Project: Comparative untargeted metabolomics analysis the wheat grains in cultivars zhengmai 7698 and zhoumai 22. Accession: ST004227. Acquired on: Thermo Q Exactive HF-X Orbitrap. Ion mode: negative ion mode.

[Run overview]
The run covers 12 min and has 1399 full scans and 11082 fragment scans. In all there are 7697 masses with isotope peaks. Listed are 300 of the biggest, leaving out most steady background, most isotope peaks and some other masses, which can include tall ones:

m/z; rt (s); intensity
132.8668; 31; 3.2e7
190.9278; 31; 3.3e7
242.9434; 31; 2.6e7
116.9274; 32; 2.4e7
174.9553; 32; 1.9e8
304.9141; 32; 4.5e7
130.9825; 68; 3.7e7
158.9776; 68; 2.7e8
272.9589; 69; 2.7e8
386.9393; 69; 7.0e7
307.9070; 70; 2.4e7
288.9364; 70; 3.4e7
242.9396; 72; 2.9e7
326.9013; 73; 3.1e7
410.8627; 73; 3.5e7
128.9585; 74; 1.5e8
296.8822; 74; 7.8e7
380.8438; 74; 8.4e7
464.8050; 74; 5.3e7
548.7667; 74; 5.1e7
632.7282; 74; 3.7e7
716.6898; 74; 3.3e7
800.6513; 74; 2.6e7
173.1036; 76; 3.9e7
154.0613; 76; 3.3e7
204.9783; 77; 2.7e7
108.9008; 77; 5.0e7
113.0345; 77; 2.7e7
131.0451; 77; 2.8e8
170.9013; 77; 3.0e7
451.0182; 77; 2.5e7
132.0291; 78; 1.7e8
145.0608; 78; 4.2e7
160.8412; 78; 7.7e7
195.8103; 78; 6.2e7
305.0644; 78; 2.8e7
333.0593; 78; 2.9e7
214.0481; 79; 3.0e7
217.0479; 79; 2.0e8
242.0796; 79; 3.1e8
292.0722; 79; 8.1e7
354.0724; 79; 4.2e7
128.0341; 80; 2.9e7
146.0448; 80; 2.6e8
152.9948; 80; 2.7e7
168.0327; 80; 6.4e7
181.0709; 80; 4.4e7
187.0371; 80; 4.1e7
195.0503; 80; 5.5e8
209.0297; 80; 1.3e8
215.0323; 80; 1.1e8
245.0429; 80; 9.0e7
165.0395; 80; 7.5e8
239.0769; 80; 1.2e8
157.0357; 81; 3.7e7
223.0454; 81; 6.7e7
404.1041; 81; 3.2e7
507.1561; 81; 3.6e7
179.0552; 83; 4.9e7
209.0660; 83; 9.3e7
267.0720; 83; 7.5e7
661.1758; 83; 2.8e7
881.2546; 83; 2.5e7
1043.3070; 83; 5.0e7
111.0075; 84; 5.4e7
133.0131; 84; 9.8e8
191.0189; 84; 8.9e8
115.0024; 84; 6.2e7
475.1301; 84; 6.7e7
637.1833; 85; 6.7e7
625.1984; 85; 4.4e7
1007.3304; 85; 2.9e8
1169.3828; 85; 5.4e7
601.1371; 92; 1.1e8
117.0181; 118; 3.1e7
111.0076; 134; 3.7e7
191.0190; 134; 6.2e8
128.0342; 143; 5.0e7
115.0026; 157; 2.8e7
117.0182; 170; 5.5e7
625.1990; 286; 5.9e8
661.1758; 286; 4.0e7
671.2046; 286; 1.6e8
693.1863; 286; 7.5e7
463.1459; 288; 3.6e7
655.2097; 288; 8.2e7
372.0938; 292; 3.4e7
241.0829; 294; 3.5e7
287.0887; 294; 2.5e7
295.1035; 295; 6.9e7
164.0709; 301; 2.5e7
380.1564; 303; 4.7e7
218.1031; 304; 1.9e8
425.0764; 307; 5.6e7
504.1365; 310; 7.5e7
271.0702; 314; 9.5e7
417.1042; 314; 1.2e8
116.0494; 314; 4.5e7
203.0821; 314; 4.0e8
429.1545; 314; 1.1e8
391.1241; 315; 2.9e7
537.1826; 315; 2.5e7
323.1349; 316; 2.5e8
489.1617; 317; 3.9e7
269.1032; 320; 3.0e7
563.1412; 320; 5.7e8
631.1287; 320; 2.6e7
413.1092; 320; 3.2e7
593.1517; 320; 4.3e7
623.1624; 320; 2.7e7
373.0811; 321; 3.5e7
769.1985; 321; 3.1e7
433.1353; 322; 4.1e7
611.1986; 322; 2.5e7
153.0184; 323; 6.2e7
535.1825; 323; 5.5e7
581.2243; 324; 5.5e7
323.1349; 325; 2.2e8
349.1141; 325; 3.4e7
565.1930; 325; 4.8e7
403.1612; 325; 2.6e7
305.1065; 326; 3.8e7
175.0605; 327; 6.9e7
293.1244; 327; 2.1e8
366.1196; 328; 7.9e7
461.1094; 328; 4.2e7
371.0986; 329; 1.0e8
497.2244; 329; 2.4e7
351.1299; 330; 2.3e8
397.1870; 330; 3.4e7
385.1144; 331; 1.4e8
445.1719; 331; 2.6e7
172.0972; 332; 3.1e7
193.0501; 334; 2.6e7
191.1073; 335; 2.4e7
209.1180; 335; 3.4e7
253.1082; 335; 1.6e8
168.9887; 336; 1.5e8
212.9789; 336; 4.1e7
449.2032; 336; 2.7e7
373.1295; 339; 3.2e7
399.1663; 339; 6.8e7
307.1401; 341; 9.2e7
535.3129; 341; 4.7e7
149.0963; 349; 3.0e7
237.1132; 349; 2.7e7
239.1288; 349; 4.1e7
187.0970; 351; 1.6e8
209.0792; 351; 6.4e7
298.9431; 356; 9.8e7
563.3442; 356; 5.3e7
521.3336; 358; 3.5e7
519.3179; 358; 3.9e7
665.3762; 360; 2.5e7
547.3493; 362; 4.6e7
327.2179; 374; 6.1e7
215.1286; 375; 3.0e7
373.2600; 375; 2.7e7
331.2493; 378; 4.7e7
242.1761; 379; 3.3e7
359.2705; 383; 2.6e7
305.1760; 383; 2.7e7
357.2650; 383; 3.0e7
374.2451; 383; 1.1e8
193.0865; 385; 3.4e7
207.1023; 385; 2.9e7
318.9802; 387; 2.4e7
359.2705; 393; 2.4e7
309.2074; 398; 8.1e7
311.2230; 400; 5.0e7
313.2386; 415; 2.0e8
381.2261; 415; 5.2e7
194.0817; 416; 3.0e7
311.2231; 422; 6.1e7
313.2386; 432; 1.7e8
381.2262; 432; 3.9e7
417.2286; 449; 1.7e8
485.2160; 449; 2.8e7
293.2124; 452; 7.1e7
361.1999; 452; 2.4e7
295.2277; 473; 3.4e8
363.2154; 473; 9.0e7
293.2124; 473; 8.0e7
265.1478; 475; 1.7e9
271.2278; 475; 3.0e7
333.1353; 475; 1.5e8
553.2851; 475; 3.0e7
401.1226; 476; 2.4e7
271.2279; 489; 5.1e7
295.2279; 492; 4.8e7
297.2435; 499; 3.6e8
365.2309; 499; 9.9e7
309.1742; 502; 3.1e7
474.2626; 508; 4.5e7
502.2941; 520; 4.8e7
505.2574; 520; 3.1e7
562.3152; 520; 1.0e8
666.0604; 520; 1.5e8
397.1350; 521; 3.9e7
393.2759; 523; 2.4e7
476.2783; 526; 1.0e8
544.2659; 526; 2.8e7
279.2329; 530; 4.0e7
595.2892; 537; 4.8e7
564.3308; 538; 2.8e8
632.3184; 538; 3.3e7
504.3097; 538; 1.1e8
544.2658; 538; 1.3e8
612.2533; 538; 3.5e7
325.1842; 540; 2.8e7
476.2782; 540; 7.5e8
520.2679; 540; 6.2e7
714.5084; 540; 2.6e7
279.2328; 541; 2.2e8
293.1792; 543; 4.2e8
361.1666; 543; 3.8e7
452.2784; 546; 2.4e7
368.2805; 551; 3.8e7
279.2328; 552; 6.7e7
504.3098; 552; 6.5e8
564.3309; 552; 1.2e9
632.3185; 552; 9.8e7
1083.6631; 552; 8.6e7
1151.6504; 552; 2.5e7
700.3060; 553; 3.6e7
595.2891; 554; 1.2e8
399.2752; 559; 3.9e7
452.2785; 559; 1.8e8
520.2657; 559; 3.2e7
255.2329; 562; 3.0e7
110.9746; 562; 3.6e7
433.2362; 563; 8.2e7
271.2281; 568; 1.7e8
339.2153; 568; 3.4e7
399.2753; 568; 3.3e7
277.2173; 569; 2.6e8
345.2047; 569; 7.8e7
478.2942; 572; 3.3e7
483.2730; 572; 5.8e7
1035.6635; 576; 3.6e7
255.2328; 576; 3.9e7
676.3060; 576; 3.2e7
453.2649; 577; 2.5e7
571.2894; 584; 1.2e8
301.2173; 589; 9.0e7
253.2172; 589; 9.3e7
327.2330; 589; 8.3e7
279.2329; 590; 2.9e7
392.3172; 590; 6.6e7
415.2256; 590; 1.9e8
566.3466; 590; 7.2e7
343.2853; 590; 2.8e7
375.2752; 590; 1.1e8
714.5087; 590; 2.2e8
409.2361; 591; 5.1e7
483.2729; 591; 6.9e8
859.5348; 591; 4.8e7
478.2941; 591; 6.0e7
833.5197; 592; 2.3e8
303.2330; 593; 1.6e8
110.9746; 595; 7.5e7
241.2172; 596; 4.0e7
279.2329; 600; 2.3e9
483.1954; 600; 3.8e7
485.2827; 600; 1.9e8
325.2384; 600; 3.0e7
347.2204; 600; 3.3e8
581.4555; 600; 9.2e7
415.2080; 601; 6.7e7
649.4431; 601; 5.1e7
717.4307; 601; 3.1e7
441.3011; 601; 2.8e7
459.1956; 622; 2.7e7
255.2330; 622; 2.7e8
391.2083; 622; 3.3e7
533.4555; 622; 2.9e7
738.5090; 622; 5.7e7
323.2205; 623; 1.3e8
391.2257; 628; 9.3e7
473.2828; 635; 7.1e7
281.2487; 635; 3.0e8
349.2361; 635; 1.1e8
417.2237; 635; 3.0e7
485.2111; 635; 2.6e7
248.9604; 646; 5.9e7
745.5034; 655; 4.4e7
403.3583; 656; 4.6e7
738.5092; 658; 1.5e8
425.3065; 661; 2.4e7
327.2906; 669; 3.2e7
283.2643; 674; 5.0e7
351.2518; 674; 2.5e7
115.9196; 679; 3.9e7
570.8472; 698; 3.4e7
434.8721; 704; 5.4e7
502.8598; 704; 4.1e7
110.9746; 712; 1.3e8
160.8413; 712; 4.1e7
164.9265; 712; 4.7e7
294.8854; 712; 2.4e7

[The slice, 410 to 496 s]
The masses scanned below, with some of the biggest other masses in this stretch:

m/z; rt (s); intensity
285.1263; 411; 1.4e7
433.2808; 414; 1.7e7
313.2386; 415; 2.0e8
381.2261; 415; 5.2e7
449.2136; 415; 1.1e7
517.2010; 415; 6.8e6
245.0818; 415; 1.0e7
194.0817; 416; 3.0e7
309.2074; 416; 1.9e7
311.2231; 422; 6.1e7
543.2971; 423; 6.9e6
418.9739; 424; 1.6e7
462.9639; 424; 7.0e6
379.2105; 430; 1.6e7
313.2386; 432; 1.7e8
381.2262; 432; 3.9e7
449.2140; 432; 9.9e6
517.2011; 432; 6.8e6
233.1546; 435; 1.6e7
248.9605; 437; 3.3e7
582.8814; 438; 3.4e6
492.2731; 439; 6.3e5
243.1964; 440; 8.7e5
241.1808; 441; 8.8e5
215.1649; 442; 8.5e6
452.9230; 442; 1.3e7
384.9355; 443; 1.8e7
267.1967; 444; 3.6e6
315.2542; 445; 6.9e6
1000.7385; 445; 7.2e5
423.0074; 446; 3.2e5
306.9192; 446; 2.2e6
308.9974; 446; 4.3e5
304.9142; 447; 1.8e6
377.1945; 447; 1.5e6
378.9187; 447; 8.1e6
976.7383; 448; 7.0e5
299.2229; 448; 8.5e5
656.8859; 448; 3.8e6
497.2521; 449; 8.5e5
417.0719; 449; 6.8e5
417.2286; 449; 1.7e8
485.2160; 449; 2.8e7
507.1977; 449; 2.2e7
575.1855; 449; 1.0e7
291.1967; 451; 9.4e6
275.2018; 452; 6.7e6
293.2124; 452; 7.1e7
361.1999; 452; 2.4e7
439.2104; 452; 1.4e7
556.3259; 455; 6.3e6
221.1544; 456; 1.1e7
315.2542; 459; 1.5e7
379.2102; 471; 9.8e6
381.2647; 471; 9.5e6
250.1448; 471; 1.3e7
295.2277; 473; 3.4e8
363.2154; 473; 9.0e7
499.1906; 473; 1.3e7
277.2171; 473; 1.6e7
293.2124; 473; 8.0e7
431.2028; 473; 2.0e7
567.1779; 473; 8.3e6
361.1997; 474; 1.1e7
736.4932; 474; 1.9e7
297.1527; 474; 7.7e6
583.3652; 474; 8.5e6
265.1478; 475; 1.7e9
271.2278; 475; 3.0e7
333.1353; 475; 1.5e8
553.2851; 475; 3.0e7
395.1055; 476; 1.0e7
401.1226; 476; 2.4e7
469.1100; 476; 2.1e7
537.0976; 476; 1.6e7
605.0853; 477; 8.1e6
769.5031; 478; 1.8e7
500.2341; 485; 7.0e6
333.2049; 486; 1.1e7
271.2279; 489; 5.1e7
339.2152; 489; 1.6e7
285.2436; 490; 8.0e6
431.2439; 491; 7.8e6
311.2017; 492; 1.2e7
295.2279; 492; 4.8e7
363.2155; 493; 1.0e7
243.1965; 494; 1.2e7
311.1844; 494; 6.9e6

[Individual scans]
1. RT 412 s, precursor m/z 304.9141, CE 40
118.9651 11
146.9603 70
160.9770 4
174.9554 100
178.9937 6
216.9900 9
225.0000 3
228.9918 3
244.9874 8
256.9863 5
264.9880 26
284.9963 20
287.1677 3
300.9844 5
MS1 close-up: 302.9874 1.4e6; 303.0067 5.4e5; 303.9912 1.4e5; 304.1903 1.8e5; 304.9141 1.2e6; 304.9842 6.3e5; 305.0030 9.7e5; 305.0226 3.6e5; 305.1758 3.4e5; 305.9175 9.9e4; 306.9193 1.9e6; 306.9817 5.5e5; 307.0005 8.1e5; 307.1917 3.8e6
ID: Likely inorganic or metal-containing ion. Estimated probability 0.80. The spectrum may be mixed.

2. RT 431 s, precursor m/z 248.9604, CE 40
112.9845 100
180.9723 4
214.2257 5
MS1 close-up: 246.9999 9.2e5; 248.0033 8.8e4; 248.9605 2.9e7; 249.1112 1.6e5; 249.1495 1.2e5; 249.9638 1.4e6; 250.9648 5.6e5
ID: Likely salt cluster ion: C4O4F6Na-. Estimated probability 0.97.

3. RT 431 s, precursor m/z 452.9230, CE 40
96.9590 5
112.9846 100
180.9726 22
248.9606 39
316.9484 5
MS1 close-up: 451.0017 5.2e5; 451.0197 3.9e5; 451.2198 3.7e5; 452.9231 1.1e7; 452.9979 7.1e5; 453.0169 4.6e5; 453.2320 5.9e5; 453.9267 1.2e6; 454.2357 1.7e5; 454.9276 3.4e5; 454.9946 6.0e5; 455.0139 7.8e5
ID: Likely inorganic or metal-containing ion. Estimated probability 0.80.

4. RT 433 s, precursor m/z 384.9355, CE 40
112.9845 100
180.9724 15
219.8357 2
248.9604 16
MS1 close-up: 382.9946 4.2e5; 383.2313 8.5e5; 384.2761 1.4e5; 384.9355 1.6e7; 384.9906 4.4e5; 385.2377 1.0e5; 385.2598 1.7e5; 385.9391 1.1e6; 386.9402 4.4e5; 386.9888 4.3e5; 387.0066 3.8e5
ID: Likely salt cluster ion: C6O6F9Na2-. Estimated probability 0.96.

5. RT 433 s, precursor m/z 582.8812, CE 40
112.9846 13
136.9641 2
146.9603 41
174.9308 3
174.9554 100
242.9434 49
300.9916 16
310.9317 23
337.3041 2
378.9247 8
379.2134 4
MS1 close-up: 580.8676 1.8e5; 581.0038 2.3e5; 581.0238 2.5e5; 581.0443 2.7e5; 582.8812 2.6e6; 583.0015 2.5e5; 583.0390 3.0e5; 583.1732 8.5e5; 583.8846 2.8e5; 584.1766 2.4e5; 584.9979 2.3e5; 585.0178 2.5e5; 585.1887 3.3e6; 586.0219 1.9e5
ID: Likely inorganic or metal-containing ion. Estimated probability 0.80.

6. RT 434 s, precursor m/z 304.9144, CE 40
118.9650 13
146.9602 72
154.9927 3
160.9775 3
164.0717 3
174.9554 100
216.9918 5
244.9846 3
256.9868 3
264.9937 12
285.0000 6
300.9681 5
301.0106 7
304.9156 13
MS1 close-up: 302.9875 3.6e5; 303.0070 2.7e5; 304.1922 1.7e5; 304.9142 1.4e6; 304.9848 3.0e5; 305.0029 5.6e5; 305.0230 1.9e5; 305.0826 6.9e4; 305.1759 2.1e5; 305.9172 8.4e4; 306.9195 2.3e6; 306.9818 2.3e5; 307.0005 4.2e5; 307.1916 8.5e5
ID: Likely inorganic or metal-containing ion. Estimated probability 0.80. The spectrum may be mixed.

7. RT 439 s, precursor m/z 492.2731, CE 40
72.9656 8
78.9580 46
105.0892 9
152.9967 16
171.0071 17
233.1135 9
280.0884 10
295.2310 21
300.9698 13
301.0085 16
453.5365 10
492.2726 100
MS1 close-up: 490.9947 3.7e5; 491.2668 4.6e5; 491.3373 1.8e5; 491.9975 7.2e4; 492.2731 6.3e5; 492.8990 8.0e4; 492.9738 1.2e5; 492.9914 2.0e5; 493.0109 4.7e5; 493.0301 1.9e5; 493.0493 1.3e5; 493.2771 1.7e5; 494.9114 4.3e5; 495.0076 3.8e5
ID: Best ion formula, uncertain: C23H43NO8P-. The spectrum may be mixed.

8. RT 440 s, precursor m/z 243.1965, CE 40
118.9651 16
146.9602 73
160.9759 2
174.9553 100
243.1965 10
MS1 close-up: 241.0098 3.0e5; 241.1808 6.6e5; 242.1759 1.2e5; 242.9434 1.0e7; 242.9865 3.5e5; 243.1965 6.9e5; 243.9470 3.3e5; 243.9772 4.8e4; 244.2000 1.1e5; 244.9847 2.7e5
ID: Likely inorganic or metal-containing ion. Estimated probability 0.80. The spectrum may be mixed.

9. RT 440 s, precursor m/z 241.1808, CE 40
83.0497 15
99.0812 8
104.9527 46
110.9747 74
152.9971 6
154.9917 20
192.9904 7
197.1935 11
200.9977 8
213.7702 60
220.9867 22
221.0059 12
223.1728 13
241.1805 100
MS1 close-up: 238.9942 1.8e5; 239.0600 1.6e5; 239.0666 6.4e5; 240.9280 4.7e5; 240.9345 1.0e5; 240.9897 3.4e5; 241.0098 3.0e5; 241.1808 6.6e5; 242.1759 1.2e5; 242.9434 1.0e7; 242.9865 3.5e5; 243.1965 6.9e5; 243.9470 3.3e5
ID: Best ion formula, uncertain: C14H25O3-. This spectrum alone may not be enough to confirm it. Much of the strong signal is not assigned to this ion. The spectrum may be mixed.

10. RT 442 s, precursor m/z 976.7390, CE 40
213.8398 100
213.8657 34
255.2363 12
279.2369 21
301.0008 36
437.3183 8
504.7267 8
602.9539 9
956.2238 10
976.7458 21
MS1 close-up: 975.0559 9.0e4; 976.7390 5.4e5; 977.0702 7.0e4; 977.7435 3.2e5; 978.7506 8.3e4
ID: Best ion formula, uncertain: C57H103NO9P-. This scan alone may not settle the call. Much of the strong signal is not assigned to this ion.

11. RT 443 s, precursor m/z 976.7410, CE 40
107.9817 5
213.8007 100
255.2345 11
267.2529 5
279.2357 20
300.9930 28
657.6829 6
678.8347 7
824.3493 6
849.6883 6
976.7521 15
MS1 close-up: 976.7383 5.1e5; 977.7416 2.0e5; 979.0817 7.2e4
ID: Best ion formula, uncertain: C57H103NO9P-. This scan alone may not settle the call. Much of the strong signal is not assigned to this ion.

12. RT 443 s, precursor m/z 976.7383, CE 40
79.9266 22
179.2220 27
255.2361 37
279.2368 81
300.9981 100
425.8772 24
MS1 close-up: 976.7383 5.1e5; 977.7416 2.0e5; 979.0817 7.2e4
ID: Best ion formula, uncertain: C57H103NO9P-. This scan alone may not settle the call. Much of the strong signal is not assigned to this ion.

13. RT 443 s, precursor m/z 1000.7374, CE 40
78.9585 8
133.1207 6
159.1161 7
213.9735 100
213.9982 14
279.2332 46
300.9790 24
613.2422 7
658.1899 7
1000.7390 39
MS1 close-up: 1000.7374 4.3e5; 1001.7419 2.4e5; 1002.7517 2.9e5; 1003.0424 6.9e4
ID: Ion C59H103NO9P-, likely [M-H]- of C59H104NO9P; structure open.

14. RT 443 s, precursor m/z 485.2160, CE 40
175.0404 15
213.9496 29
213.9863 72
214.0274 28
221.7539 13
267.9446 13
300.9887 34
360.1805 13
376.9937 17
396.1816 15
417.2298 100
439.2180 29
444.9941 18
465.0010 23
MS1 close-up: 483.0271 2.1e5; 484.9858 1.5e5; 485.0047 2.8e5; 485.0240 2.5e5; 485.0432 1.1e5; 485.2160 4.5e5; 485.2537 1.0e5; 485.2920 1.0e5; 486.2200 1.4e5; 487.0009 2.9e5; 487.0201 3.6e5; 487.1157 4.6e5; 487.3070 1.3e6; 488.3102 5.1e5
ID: Best ion formula, uncertain: C25H34NaO8-. Another ion of the same compound would help confirm this. The spectrum may be mixed.

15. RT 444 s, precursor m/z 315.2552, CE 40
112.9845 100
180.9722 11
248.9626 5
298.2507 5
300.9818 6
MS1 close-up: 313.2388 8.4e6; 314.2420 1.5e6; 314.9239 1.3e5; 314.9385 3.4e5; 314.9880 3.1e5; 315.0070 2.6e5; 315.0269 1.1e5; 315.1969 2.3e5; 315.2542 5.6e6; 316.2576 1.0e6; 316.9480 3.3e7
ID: Composition C18H35O4-; not identified further. This scan alone may not settle the call. Much of the strong signal is not assigned to this ion.

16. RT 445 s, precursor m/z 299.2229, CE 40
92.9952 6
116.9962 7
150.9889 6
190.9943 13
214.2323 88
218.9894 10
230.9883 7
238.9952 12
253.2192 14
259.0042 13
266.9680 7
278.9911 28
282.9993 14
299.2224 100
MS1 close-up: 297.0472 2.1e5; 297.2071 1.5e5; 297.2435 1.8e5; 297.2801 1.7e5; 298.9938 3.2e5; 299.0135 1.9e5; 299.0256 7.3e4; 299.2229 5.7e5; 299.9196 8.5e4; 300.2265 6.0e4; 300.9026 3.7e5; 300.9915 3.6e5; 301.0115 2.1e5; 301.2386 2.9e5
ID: Composition C17H31O4-; not identified further. This scan alone may not settle the call. The spectrum may be mixed.

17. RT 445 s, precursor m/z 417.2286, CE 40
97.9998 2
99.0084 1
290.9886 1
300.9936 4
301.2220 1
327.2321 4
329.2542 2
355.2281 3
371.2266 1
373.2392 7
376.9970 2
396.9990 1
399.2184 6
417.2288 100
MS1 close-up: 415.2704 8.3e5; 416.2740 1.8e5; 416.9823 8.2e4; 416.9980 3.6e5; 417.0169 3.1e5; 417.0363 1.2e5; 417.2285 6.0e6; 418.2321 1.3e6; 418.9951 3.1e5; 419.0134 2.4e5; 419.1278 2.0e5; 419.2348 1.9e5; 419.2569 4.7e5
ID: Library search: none. Formula: undetermined.

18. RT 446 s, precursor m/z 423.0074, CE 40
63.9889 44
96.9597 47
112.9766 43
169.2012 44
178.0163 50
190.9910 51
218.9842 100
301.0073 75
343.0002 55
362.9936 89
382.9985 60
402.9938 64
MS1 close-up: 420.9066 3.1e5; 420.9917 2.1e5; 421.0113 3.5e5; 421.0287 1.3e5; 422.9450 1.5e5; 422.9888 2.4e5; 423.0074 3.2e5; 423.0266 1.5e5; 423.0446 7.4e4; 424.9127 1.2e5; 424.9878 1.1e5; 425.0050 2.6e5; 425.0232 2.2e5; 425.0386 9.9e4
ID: Likely inorganic or metal-containing ion. This scan alone may not settle the call. Estimated probability 0.78. The spectrum may be mixed.

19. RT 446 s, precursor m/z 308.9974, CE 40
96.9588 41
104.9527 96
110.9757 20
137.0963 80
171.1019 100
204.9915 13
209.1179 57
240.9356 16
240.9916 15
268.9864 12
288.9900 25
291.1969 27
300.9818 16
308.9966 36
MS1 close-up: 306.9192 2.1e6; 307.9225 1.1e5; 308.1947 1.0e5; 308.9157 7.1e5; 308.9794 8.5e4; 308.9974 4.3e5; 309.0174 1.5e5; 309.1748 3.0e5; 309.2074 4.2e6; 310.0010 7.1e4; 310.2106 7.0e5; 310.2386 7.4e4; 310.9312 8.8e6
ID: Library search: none. Formula: undetermined. The spectrum may be mixed.

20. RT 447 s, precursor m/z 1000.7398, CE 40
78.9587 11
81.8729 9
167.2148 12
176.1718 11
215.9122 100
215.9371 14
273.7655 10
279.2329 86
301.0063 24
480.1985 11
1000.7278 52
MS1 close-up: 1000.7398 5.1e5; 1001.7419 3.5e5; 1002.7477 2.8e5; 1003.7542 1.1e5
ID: Best ion formula, uncertain: C59H103NO9P-. This scan alone may not settle the call.

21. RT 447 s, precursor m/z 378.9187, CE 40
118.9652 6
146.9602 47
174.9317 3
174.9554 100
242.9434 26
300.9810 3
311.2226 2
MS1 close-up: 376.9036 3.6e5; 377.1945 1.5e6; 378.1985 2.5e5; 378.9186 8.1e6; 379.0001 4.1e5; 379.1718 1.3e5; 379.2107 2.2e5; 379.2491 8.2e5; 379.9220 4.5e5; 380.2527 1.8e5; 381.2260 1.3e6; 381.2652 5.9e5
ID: Likely inorganic or metal-containing ion. Estimated probability 0.80.

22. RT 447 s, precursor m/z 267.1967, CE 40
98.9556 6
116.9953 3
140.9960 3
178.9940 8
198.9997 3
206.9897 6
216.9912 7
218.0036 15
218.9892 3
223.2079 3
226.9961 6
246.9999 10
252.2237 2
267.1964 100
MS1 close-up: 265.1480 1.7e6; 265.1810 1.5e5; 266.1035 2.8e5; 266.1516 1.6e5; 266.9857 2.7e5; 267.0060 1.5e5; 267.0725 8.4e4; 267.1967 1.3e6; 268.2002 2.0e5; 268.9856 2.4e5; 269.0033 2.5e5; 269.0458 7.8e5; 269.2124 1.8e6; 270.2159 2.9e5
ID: Best ion formula, uncertain: C16H27O3-. This scan alone may not settle the call.

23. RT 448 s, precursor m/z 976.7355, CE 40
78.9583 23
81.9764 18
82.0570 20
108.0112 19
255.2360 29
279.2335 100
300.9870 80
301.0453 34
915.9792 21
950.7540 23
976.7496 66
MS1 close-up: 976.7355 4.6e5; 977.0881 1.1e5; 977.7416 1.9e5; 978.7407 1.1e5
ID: Best ion formula, uncertain: C57H103NO9P-. This scan alone may not settle the call.

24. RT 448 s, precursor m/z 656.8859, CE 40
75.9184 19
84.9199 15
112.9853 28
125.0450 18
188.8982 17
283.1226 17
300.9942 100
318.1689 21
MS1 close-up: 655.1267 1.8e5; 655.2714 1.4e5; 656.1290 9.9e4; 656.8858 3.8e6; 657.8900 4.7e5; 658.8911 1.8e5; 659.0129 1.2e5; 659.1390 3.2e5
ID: Likely inorganic or metal-containing ion. This scan alone may not settle the call. Estimated probability 0.78.

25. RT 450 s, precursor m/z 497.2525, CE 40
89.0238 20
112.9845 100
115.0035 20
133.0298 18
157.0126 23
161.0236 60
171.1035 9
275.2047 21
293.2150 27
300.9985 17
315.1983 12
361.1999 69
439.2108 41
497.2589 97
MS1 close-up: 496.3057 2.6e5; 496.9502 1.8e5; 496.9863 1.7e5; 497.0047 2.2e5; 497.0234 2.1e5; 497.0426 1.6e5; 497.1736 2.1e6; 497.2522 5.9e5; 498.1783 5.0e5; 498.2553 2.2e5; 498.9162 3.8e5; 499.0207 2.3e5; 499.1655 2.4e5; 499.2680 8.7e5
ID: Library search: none. Formula: undetermined. The spectrum may be mixed.

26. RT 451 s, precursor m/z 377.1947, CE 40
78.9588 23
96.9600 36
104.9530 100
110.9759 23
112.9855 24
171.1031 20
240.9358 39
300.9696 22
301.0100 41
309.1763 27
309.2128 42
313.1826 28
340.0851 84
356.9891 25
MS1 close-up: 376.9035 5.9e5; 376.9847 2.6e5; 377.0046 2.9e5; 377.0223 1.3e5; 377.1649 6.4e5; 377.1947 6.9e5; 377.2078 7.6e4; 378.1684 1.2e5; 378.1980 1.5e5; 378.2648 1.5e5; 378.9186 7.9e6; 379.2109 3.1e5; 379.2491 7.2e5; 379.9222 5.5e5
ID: Best ion formula, uncertain: C19H30NaO6-. Another ion of the same compound would help confirm this. Much of the strong signal is not assigned to this ion. The spectrum may be mixed.

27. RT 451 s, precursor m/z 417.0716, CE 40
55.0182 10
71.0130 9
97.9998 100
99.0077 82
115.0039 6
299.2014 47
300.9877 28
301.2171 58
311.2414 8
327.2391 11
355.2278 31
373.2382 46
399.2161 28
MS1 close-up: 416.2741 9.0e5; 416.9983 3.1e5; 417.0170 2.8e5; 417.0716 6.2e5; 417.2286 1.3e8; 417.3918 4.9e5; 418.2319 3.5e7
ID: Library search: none. Formula: undetermined. The spectrum may be mixed.

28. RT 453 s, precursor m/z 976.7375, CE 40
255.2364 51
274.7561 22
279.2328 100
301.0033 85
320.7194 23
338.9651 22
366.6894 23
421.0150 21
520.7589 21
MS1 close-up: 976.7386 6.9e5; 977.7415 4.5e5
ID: Best ion formula, uncertain: C57H103NO9P-. This scan alone may not settle the call.

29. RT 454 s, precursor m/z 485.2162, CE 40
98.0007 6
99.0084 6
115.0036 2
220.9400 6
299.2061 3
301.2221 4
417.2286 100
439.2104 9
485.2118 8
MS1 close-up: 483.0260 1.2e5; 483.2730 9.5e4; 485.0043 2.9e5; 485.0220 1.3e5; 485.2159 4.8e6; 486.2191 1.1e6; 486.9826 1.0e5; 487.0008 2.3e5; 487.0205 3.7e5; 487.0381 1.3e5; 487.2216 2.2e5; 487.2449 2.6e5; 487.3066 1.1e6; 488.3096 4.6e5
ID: Composition C25H34NaO8-; not identified further. Another ion of the same compound would help confirm this.

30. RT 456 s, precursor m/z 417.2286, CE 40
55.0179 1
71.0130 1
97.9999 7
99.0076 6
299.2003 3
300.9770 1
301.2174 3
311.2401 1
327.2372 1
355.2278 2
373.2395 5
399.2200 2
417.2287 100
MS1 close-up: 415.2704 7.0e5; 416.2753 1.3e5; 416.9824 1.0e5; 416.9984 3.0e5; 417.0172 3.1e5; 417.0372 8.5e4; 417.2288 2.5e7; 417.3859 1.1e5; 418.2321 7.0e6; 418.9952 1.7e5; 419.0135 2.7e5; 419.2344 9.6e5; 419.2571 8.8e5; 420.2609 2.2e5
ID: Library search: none. Formula: undetermined.

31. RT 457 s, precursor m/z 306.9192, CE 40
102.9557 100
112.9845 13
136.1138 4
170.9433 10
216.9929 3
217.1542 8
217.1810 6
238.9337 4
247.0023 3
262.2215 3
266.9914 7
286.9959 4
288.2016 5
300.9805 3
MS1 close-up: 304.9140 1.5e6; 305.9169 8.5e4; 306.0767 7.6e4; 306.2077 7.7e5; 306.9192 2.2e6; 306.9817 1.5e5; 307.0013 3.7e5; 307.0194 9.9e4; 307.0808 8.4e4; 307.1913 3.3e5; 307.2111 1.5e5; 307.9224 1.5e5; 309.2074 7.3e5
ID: Likely salt cluster ion: C4H4O8ClNa4-. This scan alone may not settle the call. Estimated probability 0.92.

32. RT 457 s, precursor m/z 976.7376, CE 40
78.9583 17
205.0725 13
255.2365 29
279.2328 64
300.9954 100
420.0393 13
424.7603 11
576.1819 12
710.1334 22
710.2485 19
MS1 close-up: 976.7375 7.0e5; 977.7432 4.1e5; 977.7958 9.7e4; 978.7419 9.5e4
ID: Best ion formula, uncertain: C57H103NO9P-. This scan alone may not settle the call.

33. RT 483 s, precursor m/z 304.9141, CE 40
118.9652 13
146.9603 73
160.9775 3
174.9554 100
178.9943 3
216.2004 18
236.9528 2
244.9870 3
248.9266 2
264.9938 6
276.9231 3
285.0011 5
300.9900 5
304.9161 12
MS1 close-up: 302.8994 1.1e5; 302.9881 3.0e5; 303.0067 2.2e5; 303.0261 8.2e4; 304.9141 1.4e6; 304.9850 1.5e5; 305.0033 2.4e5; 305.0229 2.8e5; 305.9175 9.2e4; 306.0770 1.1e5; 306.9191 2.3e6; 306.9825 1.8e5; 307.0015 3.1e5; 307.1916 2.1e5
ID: Likely inorganic or metal-containing ion. Estimated probability 0.80.

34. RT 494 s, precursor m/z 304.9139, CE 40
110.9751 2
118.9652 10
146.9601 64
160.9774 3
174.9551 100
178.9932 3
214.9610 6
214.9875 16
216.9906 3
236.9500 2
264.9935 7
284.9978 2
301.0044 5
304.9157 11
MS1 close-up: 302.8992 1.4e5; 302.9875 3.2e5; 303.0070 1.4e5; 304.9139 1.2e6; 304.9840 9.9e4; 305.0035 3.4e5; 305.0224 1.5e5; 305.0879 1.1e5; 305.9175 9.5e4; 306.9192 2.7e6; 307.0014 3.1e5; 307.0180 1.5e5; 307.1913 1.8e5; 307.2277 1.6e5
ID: Likely inorganic or metal-containing ion. Estimated probability 0.80.

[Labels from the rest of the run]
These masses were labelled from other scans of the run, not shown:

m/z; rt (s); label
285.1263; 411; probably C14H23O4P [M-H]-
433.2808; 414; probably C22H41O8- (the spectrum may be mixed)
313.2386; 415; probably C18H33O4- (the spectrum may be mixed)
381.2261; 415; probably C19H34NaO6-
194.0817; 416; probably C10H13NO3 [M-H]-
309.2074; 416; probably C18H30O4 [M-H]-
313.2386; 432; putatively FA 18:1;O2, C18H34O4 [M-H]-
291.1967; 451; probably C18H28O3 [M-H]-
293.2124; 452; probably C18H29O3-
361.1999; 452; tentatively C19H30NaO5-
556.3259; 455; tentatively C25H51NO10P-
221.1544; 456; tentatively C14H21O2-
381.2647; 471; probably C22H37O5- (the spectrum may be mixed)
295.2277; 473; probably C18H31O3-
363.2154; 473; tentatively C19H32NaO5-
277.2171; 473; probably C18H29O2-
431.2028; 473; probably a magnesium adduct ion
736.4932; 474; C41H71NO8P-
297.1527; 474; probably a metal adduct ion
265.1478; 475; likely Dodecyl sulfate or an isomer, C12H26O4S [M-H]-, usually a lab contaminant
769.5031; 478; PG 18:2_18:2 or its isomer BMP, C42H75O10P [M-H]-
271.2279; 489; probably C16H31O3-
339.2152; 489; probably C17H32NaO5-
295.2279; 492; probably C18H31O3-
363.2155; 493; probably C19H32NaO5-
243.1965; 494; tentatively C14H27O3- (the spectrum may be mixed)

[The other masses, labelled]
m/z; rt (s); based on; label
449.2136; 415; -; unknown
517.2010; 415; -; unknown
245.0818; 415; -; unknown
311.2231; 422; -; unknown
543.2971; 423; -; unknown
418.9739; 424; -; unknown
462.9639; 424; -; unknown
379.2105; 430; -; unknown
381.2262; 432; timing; probably [M-H+HCOONa]- of the molecule that gives 313.2386 (putatively FA 18:1;O2)
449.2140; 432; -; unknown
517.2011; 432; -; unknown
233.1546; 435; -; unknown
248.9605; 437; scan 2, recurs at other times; probably a salt cluster ion (perhaps background, or a peak's tail)
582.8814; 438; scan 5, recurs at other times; probably an inorganic or metal-containing ion (perhaps background, or a peak's tail)
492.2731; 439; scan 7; tentatively C23H43NO8P- (the spectrum may be mixed)
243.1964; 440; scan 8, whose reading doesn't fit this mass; unknown
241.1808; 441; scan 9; tentatively C14H25O3- (the spectrum may be mixed)
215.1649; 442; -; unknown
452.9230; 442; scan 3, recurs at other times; probably an inorganic or metal-containing ion (perhaps background, or a peak's tail)
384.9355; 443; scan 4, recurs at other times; probably a salt cluster ion (perhaps background, or a peak's tail)
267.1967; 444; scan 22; tentatively C16H27O3-
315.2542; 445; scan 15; probably C18H35O4- (the spectrum may be mixed)
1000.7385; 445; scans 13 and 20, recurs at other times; probably C59H104NO9P [M-H]- (perhaps background, or a peak's tail)
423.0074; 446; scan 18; probably an inorganic or metal-containing ion
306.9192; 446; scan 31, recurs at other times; probably a salt cluster ion (perhaps background, or a peak's tail)
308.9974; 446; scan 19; unknown
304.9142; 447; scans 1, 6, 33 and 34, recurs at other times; probably an inorganic or metal-containing ion (perhaps background, or a peak's tail)
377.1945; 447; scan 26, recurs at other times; tentatively C19H30NaO6- (the spectrum may be mixed) (perhaps background, or a peak's tail)
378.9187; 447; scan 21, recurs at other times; probably an inorganic or metal-containing ion (perhaps background, or a peak's tail)
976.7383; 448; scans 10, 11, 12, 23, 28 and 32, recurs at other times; tentatively C57H103NO9P- (the spectrum may be mixed) (perhaps background, or a peak's tail)
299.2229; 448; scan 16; probably C17H31O4- (the spectrum may be mixed)
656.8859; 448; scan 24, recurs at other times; probably an inorganic or metal-containing ion (perhaps background, or a peak's tail)
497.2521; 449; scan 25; unknown
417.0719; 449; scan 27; unknown
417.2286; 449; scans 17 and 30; unknown
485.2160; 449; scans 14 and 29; tentatively C25H34NaO8- (the spectrum may be mixed)
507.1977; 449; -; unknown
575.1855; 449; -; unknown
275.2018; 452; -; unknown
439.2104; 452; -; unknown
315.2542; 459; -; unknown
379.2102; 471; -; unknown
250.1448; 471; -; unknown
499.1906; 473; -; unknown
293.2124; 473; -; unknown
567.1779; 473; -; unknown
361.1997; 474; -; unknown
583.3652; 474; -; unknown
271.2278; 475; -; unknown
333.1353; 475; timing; probably [M-H+HCOONa]- of the molecule that gives 265.1478 (likely Dodecyl sulfate or an isomer), usually a lab contaminant
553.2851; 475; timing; probably [2M+Na-2H]- of the molecule that gives 265.1478 (likely Dodecyl sulfate or an isomer), usually a lab contaminant
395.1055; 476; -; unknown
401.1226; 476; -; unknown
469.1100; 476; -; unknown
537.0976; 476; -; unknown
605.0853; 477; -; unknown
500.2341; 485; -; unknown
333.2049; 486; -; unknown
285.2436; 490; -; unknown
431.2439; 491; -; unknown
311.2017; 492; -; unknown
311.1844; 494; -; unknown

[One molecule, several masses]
- At 432 s, 2 masses probably come from one molecule, putatively FA 18:1;O2 (C18H34O4): 313.2386 [M-H]- and 381.2262 [M-H+HCOONa]-.
- At 475 s, 3 masses probably come from one molecule, likely Dodecyl sulfate or an isomer (C12H26O4S), usually a lab contaminant: 265.1478 [M-H]-, 333.1353 [M-H+HCOONa]- and 553.2851 [2M+Na-2H]-.